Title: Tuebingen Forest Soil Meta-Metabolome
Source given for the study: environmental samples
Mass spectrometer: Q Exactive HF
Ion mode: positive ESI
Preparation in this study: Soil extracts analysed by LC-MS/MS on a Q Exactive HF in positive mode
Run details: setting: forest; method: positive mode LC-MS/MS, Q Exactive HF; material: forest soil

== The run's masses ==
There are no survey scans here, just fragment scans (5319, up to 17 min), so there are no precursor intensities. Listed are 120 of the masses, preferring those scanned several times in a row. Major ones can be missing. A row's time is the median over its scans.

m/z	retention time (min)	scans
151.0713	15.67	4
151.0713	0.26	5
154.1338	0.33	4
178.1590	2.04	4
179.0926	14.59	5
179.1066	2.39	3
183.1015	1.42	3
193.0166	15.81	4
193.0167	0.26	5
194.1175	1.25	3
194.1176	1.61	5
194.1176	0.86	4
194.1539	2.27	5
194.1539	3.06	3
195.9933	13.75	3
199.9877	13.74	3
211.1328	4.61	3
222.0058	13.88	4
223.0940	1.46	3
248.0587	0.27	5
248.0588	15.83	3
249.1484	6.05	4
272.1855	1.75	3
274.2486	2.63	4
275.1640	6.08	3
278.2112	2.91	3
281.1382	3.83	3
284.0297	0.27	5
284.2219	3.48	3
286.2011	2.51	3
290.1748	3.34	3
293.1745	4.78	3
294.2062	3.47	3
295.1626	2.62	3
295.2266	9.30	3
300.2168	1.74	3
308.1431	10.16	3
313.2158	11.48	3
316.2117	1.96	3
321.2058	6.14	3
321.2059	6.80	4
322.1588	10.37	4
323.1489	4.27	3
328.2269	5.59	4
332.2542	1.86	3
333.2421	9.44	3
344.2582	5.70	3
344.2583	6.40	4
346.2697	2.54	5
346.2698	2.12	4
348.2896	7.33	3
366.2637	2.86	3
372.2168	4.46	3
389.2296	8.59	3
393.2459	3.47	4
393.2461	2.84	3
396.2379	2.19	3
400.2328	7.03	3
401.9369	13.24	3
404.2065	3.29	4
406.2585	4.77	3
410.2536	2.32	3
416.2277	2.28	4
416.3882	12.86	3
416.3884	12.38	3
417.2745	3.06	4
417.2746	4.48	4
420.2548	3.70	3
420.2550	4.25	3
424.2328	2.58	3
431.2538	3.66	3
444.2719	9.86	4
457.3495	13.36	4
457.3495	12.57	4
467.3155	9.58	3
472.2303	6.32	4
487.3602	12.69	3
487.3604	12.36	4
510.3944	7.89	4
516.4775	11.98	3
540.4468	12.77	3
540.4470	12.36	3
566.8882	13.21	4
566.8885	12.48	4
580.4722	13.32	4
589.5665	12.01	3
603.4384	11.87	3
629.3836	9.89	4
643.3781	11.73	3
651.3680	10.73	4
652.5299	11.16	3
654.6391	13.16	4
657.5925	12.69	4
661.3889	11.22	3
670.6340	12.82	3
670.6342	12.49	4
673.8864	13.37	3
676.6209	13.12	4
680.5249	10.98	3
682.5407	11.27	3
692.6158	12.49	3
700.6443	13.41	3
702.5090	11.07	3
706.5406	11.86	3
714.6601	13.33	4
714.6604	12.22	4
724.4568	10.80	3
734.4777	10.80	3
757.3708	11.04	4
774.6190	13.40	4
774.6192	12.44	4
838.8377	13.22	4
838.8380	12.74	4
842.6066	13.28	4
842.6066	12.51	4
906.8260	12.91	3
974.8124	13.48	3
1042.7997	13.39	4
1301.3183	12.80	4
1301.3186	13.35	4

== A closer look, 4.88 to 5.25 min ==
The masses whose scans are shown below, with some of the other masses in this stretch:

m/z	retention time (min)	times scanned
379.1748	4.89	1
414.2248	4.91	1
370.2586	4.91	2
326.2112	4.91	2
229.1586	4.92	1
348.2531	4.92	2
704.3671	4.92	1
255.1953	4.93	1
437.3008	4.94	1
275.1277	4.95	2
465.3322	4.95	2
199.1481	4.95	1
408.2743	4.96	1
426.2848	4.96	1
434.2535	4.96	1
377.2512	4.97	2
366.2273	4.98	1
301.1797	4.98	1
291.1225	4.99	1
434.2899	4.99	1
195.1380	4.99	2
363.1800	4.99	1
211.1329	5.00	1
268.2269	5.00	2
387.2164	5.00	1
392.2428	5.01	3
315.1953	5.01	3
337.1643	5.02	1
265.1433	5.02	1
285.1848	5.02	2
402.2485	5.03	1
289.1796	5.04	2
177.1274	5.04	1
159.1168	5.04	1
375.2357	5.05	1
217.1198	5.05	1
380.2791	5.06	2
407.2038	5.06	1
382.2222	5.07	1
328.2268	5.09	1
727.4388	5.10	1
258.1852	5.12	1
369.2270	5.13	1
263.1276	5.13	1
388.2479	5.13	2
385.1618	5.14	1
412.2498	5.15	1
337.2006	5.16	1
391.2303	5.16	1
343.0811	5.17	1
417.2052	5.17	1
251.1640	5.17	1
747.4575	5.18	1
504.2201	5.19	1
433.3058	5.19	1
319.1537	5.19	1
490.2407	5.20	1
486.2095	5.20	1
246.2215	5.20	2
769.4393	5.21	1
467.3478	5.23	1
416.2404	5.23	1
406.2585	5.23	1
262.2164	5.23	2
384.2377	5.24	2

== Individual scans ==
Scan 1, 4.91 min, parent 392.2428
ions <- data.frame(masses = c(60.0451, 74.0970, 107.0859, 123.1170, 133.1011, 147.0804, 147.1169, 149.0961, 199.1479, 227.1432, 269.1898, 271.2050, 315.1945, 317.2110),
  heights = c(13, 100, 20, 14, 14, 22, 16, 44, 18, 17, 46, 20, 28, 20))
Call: Ion formula C22H34NO5+; adduct and structure open. Estimated probability 1.00.
Peaks: 60.0451: C2H6NO+ | 74.0970: C4H12N+ | 107.0859: C8H11+ | 147.0804: C10H11O+ | 199.1479: C15H19+ | 227.1432: C16H19O+ | 269.1898: C19H25O+ | 317.2110: C20H29O3+

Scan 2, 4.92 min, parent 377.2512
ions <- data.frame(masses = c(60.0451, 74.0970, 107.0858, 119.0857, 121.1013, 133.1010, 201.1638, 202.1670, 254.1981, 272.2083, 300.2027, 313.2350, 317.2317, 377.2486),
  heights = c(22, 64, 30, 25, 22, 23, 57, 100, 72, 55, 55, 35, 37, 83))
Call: Ion formula C22H34NO4+; adduct and structure open. What was isolated is the M+1 isotope of that ion. Estimated probability 0.96.

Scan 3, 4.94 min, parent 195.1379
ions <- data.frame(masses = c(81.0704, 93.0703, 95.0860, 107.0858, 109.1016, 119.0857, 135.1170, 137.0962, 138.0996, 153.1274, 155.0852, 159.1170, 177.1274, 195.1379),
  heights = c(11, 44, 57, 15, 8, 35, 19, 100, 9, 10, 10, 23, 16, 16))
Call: Ion formula C12H19O2+; adduct and structure open. Estimated probability 1.00.
Peaks: 81.0704: C6H9+ | 93.0703: C7H9+ | 95.0860: C7H11+ | 107.0858: C8H11+ | 109.1016: C8H13+ | 119.0857: C9H11+ | 137.0962: C9H13O+ | 153.1274: C10H17O+ | 177.1274: C12H17O+ | 195.1379: C12H19O2+ precursor

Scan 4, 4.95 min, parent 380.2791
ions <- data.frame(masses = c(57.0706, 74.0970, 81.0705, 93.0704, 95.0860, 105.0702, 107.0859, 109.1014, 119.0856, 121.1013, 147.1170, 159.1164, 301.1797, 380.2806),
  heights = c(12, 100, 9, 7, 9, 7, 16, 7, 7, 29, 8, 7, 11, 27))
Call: Ion formula C22H38NO4+; adduct and structure open. Estimated probability 1.00.
Peaks: 57.0706: C4H9+ | 74.0970: C4H12N+ | 81.0705: C6H9+ | 93.0704: C7H9+ | 95.0860: C7H11+ | 105.0702: C8H9+ | 107.0859: C8H11+ | 109.1014: C8H13+ | 119.0856: C9H11+ | 380.2806: C22H38NO4+ precursor

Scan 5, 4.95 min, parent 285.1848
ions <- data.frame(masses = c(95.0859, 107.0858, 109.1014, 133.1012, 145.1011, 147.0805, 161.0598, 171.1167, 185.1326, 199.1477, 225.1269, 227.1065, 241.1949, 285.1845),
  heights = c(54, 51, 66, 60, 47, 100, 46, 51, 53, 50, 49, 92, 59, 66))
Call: Ion formula C19H25O2+; adduct and structure open. Estimated probability 1.00.
Peaks: 95.0859: C7H11+ | 107.0858: C8H11+ | 109.1014: C8H13+ | 147.0805: C10H11O+ | 161.0598: C10H9O2+ | 171.1167: C13H15+ | 185.1326: C14H17+ | 199.1477: C15H19+ | 225.1269: C16H17O+ | 227.1065: C15H15O2+ | 241.1949: C18H25+ | 285.1845: C19H25O2+ precursor

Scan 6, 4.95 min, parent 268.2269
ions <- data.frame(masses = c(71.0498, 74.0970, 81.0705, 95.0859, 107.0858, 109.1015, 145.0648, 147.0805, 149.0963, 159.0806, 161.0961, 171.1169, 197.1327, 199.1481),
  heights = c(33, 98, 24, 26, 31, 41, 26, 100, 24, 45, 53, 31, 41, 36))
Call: Ion formula probably C16H30NO2+. Estimated probability 0.88.
Peaks: 71.0498: C4H7O+ | 81.0705: C6H9+ | 95.0859: C7H11+ | 107.0858: C8H11+ | 109.1015: C8H13+ | 147.0805: C10H11O+

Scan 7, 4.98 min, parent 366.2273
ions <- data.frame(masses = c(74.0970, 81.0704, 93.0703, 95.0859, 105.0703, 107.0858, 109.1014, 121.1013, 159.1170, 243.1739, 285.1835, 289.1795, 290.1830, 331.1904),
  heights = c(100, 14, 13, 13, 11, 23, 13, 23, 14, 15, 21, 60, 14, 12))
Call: Ion formula C20H32NO5+; adduct and structure open. Estimated probability 0.99.
Peaks: 81.0704: C6H9+ | 93.0703: C7H9+ | 95.0859: C7H11+ | 105.0703: C8H9+ | 107.0858: C8H11+ | 109.1014: C8H13+ | 243.1739: C17H23O+ | 289.1795: C18H25O3+ | 331.1904: C20H27O4+

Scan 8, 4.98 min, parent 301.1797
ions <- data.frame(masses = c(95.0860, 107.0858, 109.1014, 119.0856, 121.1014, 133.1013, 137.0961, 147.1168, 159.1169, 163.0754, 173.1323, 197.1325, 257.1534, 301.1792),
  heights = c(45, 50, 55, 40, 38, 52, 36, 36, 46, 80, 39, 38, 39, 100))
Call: Ion formula C19H25O3+; adduct and structure open. Estimated probability 1.00.
Peaks: 95.0860: C7H11+ | 107.0858: C8H11+ | 109.1014: C8H13+ | 119.0856: C9H11+ | 137.0961: C9H13O+ | 163.0754: C10H11O2+ | 197.1325: C15H17+ | 257.1534: C17H21O2+ | 301.1792: C19H25O3+ precursor

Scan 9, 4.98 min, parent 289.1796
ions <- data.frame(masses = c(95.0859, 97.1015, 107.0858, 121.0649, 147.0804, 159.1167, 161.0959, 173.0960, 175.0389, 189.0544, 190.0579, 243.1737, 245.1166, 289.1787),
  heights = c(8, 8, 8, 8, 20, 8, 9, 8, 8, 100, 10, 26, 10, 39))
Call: Ion formula C18H25O3+; adduct and structure open. Estimated probability 0.99.
Peaks: 95.0859: C7H11+ | 97.1015: C7H13+ | 107.0858: C8H11+ | 121.0649: C8H9O+ | 147.0804: C10H11O+ | 161.0959: C11H13O+ | 173.0960: C12H13O+ | 175.0389: C10H7O3+ | 189.0544: C11H9O3+ | 289.1787: C18H25O3+ precursor

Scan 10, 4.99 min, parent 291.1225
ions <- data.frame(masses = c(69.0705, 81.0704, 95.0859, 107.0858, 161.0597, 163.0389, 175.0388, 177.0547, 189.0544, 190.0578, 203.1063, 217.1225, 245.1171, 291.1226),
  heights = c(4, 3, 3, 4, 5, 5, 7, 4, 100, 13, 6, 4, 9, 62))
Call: C16H19O5+; most likely C16H18O5 as [M+H]+. No structure assigned. Estimated probability 0.92.
Peaks: 69.0705: C5H9+ | 161.0597: C10H9O2+ | 163.0389: C9H7O3+ | 175.0388: C10H7O3+ | 177.0547: C10H9O3+ | 189.0544: C11H9O3+ | 203.1063: C13H15O2+ | 245.1171: C15H17O3+ | 291.1226: C16H19O5+ precursor

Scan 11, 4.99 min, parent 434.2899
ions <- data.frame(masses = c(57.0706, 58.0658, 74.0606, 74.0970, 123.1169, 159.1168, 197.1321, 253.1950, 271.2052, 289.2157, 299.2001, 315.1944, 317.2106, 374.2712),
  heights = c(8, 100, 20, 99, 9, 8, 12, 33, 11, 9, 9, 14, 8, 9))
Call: C25H40NO5+; most likely C25H39NO5 as [M+H]+. No structure assigned. Estimated probability 0.84.
Peaks: 57.0706: C4H9+ | 58.0658: C3H8N+ | 74.0606: C3H8NO+ | 74.0970: C4H12N+ | 197.1321: C15H17+ | 253.1950: C19H25+ | 271.2052: C19H27O+ | 289.2157: C19H29O2+ | 299.2001: C20H27O2+

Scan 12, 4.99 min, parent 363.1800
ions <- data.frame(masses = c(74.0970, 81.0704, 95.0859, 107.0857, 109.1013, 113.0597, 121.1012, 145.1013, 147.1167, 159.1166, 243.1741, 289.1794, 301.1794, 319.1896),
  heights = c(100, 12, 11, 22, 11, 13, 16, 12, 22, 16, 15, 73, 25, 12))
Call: C20H27O6+; most likely C20H26O6 as [M+H]+. No structure assigned. Estimated probability 0.82.
Peaks: 81.0704: C6H9+ | 95.0859: C7H11+ | 107.0857: C8H11+ | 109.1013: C8H13+ | 113.0597: C6H9O2+ | 243.1741: C17H23O+ | 289.1794: C18H25O3+ | 301.1794: C19H25O3+

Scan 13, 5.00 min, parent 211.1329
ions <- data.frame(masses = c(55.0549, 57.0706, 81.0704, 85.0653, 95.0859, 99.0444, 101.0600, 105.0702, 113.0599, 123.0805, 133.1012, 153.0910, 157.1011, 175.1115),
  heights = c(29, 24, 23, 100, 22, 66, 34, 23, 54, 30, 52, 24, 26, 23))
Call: Ion formula C12H19O3+; adduct and structure open. Estimated probability 1.00.
Peaks: 55.0549: C4H7+ | 57.0706: C4H9+ | 81.0704: C6H9+ | 85.0653: C5H9O+ | 95.0859: C7H11+ | 99.0444: C5H7O2+ | 101.0600: C5H9O2+ | 105.0702: C8H9+ | 113.0599: C6H9O2+ | 123.0805: C8H11O+ | 153.0910: C9H13O2+ | 157.1011: C12H13+ | 175.1115: C12H15O+

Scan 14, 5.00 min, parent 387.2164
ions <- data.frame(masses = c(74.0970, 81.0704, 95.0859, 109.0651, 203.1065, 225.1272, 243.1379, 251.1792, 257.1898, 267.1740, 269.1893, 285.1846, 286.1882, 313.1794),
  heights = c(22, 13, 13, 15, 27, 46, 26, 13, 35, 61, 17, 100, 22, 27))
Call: Ion formula C23H31O5+; adduct and structure open. Estimated probability 1.00.
Structure candidates for C23H30O5 [M+H]+, most likely first: 0.10 COC(=O)C1(C)CCCC2(C)c3cc(OC(C)=O)c(C(C)C)cc3C(=O)CC12 | 0.90 not listed
Peaks: 81.0704: C6H9+ | 95.0859: C7H11+ | 109.0651: C7H9O+ | 203.1065: C13H15O2+ | 225.1272: C16H17O+ | 243.1379: C16H19O2+ | 251.1792: C19H23+ | 257.1898: C18H25O+ | 267.1740: C19H23O+ | 285.1846: C19H25O2+ | 313.1794: C20H25O3+

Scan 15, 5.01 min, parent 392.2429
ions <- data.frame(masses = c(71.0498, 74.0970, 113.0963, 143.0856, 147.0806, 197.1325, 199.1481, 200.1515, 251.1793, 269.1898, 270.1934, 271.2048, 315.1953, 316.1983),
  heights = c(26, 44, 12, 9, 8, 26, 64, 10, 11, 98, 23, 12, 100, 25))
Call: Ion formula C22H34NO5+; adduct and structure open. Estimated probability 0.99.
Peaks: 71.0498: C4H7O+ | 74.0970: C4H12N+ | 113.0963: C7H13O+ | 143.0856: C11H11+ | 147.0806: C10H11O+ | 197.1325: C15H17+ | 199.1481: C15H19+ | 251.1793: C19H23+ | 269.1898: C19H25O+ | 315.1953: C20H27O3+

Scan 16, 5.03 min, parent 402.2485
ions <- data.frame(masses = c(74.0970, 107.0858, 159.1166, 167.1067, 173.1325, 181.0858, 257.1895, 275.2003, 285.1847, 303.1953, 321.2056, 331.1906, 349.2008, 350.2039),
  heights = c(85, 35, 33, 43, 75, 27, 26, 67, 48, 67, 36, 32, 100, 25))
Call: Ion formula C20H36NO7+; adduct and structure open. Estimated probability 0.91.
Peaks: 107.0858: C8H11+ | 167.1067: C10H15O2+ | 181.0858: C10H13O3+ | 257.1895: C18H25O+ | 275.2003: C18H27O2+ | 285.1847: C19H25O2+ | 303.1953: C19H27O3+ | 321.2056: C19H29O4+ | 331.1906: C20H27O4+ | 349.2008: C20H29O5+

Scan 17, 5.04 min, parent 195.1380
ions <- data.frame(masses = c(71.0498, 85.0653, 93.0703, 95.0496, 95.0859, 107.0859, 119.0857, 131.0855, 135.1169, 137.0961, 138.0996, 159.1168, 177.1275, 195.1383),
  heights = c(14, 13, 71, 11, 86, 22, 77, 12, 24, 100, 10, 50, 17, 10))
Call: Ion formula C12H19O2+; adduct and structure open. Estimated probability 1.00.
Peaks: 71.0498: C4H7O+ | 85.0653: C5H9O+ | 93.0703: C7H9+ | 95.0496: C6H7O+ | 95.0859: C7H11+ | 107.0859: C8H11+ | 119.0857: C9H11+ | 137.0961: C9H13O+ | 177.1275: C12H17O+ | 195.1383: C12H19O2+ precursor

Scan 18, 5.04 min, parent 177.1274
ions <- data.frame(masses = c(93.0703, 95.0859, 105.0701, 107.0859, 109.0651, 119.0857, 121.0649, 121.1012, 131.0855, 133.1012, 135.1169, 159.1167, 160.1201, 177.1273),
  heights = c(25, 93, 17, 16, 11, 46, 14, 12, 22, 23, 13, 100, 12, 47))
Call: Ion formula C12H17O+; adduct and structure open. Estimated probability 1.00.
Peaks: 93.0703: C7H9+ | 95.0859: C7H11+ | 105.0701: C8H9+ | 107.0859: C8H11+ | 109.0651: C7H9O+ | 119.0857: C9H11+ | 121.0649: C8H9O+ | 177.1273: C12H17O+ precursor

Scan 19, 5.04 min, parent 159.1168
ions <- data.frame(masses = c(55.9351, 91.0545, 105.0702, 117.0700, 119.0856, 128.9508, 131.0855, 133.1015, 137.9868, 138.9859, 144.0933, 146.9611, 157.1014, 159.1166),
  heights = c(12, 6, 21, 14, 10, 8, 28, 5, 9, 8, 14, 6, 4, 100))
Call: Ion formula C12H15+; adduct and structure open. Estimated probability 1.00.
Structure candidates for C12H16O [M+H-H2O]+, most likely first: 0.09 4,6-dimethyl-1,2,3,4-tetrahydronaphthalen-1-ol, Cc1ccc2c(c1)C(C)CCC2O | 0.09 1,6-dimethyl-3,4-dihydro-2H-naphthalen-1-ol, Cc1ccc2c(c1)CCCC2(C)O | 0.05 4,5-dimethyl-1,2,3,4-tetrahydronaphthalen-1-ol, Cc1cccc2c1C(C)CCC2O | 0.03 2,2,5-trimethyl-1,3-dihydroinden-1-ol, Cc1ccc2c(c1)CC(C)(C)C2O | 0.74 not listed
Peaks: 91.0545: C7H7+ | 105.0702: C8H9+ | 117.0700: C9H9+ | 119.0856: C9H11+ | 144.0933: C11H12+•

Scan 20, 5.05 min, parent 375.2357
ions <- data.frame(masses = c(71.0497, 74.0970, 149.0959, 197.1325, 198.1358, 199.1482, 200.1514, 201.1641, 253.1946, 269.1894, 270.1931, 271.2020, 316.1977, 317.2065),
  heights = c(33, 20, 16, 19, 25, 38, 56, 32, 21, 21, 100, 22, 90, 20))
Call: Ion formula probably C22H32NO4+. What was isolated is the M+1 isotope of that ion.

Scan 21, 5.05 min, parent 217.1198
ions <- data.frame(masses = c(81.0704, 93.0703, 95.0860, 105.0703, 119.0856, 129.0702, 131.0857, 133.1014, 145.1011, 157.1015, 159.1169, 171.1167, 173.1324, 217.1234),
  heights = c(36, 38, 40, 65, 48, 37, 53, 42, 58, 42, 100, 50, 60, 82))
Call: Low-mass fragments fit 119.0856 C9H11+, 105.0703 C8H9+, 95.0860 C7H11+, 93.0703 C7H9+, 81.0704 C6H9+.

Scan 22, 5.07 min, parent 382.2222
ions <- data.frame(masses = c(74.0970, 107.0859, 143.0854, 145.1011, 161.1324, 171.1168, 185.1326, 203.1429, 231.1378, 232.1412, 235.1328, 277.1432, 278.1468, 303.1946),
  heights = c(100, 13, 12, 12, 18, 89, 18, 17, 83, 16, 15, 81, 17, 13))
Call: Ion formula C20H32NO6+; adduct and structure open. Estimated probability 0.99.
Peaks: 107.0859: C8H11+ | 143.0854: C11H11+ | 161.1324: C12H17+ | 171.1168: C13H15+ | 185.1326: C14H17+ | 203.1429: C14H19O+ | 231.1378: C15H19O2+ | 235.1328: C14H19O3+ | 277.1432: C16H21O4+

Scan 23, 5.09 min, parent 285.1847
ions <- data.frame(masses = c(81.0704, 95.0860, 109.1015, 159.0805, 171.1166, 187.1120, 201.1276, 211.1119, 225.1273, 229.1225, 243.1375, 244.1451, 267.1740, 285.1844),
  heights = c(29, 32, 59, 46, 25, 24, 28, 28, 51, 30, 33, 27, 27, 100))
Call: Ion formula C19H25O2+; adduct and structure open. Estimated probability 1.00.
Peaks: 81.0704: C6H9+ | 95.0860: C7H11+ | 109.1015: C8H13+ | 159.0805: C11H11O+ | 171.1166: C13H15+ | 187.1120: C13H15O+ | 201.1276: C14H17O+ | 211.1119: C15H15O+ | 225.1273: C16H17O+ | 229.1225: C15H17O2+ | 243.1375: C16H19O2+ | 267.1740: C19H23O+ | 285.1844: C19H25O2+ precursor

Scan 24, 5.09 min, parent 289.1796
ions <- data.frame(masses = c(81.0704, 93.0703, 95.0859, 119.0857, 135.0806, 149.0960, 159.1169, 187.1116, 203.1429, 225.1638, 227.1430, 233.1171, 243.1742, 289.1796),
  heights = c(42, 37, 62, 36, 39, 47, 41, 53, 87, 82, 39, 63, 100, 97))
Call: Ion formula C18H25O3+; adduct and structure open. Estimated probability 0.99.
Peaks: 81.0704: C6H9+ | 93.0703: C7H9+ | 95.0859: C7H11+ | 119.0857: C9H11+ | 135.0806: C9H11O+ | 187.1116: C13H15O+ | 203.1429: C14H19O+ | 225.1638: C17H21+ | 227.1430: C16H19O+ | 233.1171: C14H17O3+ | 243.1742: C17H23O+ | 289.1796: C18H25O3+ precursor

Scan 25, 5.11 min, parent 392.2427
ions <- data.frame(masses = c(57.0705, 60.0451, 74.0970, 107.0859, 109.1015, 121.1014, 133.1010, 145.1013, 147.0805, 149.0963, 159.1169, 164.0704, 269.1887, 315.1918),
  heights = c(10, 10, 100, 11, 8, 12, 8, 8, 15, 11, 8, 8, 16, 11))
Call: Ion formula C22H34NO5+; adduct and structure open. Estimated probability 1.00.
Peaks: 57.0705: C4H9+ | 60.0451: C2H6NO+ | 74.0970: C4H12N+ | 107.0859: C8H11+ | 109.1015: C8H13+ | 147.0805: C10H11O+ | 164.0704: C9H10NO2+

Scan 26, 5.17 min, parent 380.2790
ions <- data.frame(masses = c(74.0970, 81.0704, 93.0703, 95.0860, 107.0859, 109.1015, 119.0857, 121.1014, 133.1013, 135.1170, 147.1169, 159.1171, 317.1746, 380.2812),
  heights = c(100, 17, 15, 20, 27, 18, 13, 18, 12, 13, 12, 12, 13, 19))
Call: Ion formula C22H38NO4+; adduct and structure open. Estimated probability 1.00.
Peaks: 74.0970: C4H12N+ | 81.0704: C6H9+ | 93.0703: C7H9+ | 95.0860: C7H11+ | 107.0859: C8H11+ | 109.1015: C8H13+ | 119.0857: C9H11+ | 380.2812: C22H38NO4+ precursor

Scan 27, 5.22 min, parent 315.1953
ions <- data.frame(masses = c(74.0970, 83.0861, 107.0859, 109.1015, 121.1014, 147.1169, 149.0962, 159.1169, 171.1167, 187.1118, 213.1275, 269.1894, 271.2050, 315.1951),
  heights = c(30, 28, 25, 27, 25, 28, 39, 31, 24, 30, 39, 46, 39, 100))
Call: Ion formula C20H27O3+; adduct and structure open. Estimated probability 1.00.
Peaks: 83.0861: C6H11+ | 107.0859: C8H11+ | 109.1015: C8H13+ | 171.1167: C13H15+ | 187.1118: C13H15O+ | 213.1275: C15H17O+ | 269.1894: C19H25O+ | 315.1951: C20H27O3+ precursor

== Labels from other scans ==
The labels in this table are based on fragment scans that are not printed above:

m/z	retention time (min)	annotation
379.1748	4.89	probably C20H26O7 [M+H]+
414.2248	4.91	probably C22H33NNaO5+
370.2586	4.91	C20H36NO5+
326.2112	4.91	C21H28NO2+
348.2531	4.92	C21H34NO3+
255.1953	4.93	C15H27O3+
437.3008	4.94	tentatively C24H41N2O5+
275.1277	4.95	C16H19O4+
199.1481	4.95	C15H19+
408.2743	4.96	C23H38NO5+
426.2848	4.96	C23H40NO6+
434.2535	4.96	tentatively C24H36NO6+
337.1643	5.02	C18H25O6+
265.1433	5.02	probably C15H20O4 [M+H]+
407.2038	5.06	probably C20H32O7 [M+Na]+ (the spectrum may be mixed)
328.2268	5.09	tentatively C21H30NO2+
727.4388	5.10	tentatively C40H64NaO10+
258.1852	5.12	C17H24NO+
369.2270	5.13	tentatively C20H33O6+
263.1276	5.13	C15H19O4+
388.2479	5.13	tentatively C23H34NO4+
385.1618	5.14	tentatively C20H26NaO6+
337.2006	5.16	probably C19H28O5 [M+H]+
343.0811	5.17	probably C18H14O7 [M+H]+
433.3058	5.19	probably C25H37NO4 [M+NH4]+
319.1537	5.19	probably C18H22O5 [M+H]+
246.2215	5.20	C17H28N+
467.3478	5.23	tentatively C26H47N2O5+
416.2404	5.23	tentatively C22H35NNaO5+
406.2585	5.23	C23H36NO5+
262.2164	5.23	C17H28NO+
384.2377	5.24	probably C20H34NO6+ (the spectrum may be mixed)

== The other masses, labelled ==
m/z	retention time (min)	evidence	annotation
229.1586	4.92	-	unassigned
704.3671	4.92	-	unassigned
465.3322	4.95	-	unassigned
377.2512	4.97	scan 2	perhaps an isotope peak of C22H34NO4+
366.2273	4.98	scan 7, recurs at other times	C20H32NO5+ (perhaps background, or a peak's tail)
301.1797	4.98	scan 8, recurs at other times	C19H25O3+ (perhaps background, or a peak's tail)
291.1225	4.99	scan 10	probably C16H18O5 [M+H]+
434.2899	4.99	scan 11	probably C25H39NO5 [M+H]+
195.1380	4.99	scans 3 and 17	C12H19O2+
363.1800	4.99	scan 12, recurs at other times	probably C20H26O6 [M+H]+ (perhaps background, or a peak's tail)
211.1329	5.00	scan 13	C12H19O3+
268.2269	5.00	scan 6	tentatively C16H30NO2+
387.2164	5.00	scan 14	C23H31O5+
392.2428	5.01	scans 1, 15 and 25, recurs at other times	C22H34NO5+ (perhaps background, or a peak's tail)
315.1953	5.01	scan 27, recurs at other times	C20H27O3+ (perhaps background, or a peak's tail)
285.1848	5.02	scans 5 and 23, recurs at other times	C19H25O2+ (perhaps background, or a peak's tail)
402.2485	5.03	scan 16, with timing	probably [M+NH4]+ of the molecule that gives 407.2038 (C20H32O7)
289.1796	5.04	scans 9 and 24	C18H25O3+
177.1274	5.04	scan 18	C12H17O+
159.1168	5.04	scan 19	C12H15+
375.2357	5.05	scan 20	perhaps an isotope peak of C22H32NO4+
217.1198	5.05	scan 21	unassigned
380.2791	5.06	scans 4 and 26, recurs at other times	C22H38NO4+ (perhaps background, or a peak's tail)
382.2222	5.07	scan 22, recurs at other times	C20H32NO6+ (perhaps background, or a peak's tail)
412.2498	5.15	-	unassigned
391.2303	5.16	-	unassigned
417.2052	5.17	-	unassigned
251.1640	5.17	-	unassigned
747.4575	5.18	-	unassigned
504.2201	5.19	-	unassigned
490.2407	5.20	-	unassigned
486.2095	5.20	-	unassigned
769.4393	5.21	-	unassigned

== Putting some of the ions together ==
- At 5.06 min, 2 masses probably come from one molecule, C20H32O7: 407.2038 [M+Na]+ and 402.2485 [M+NH4]+.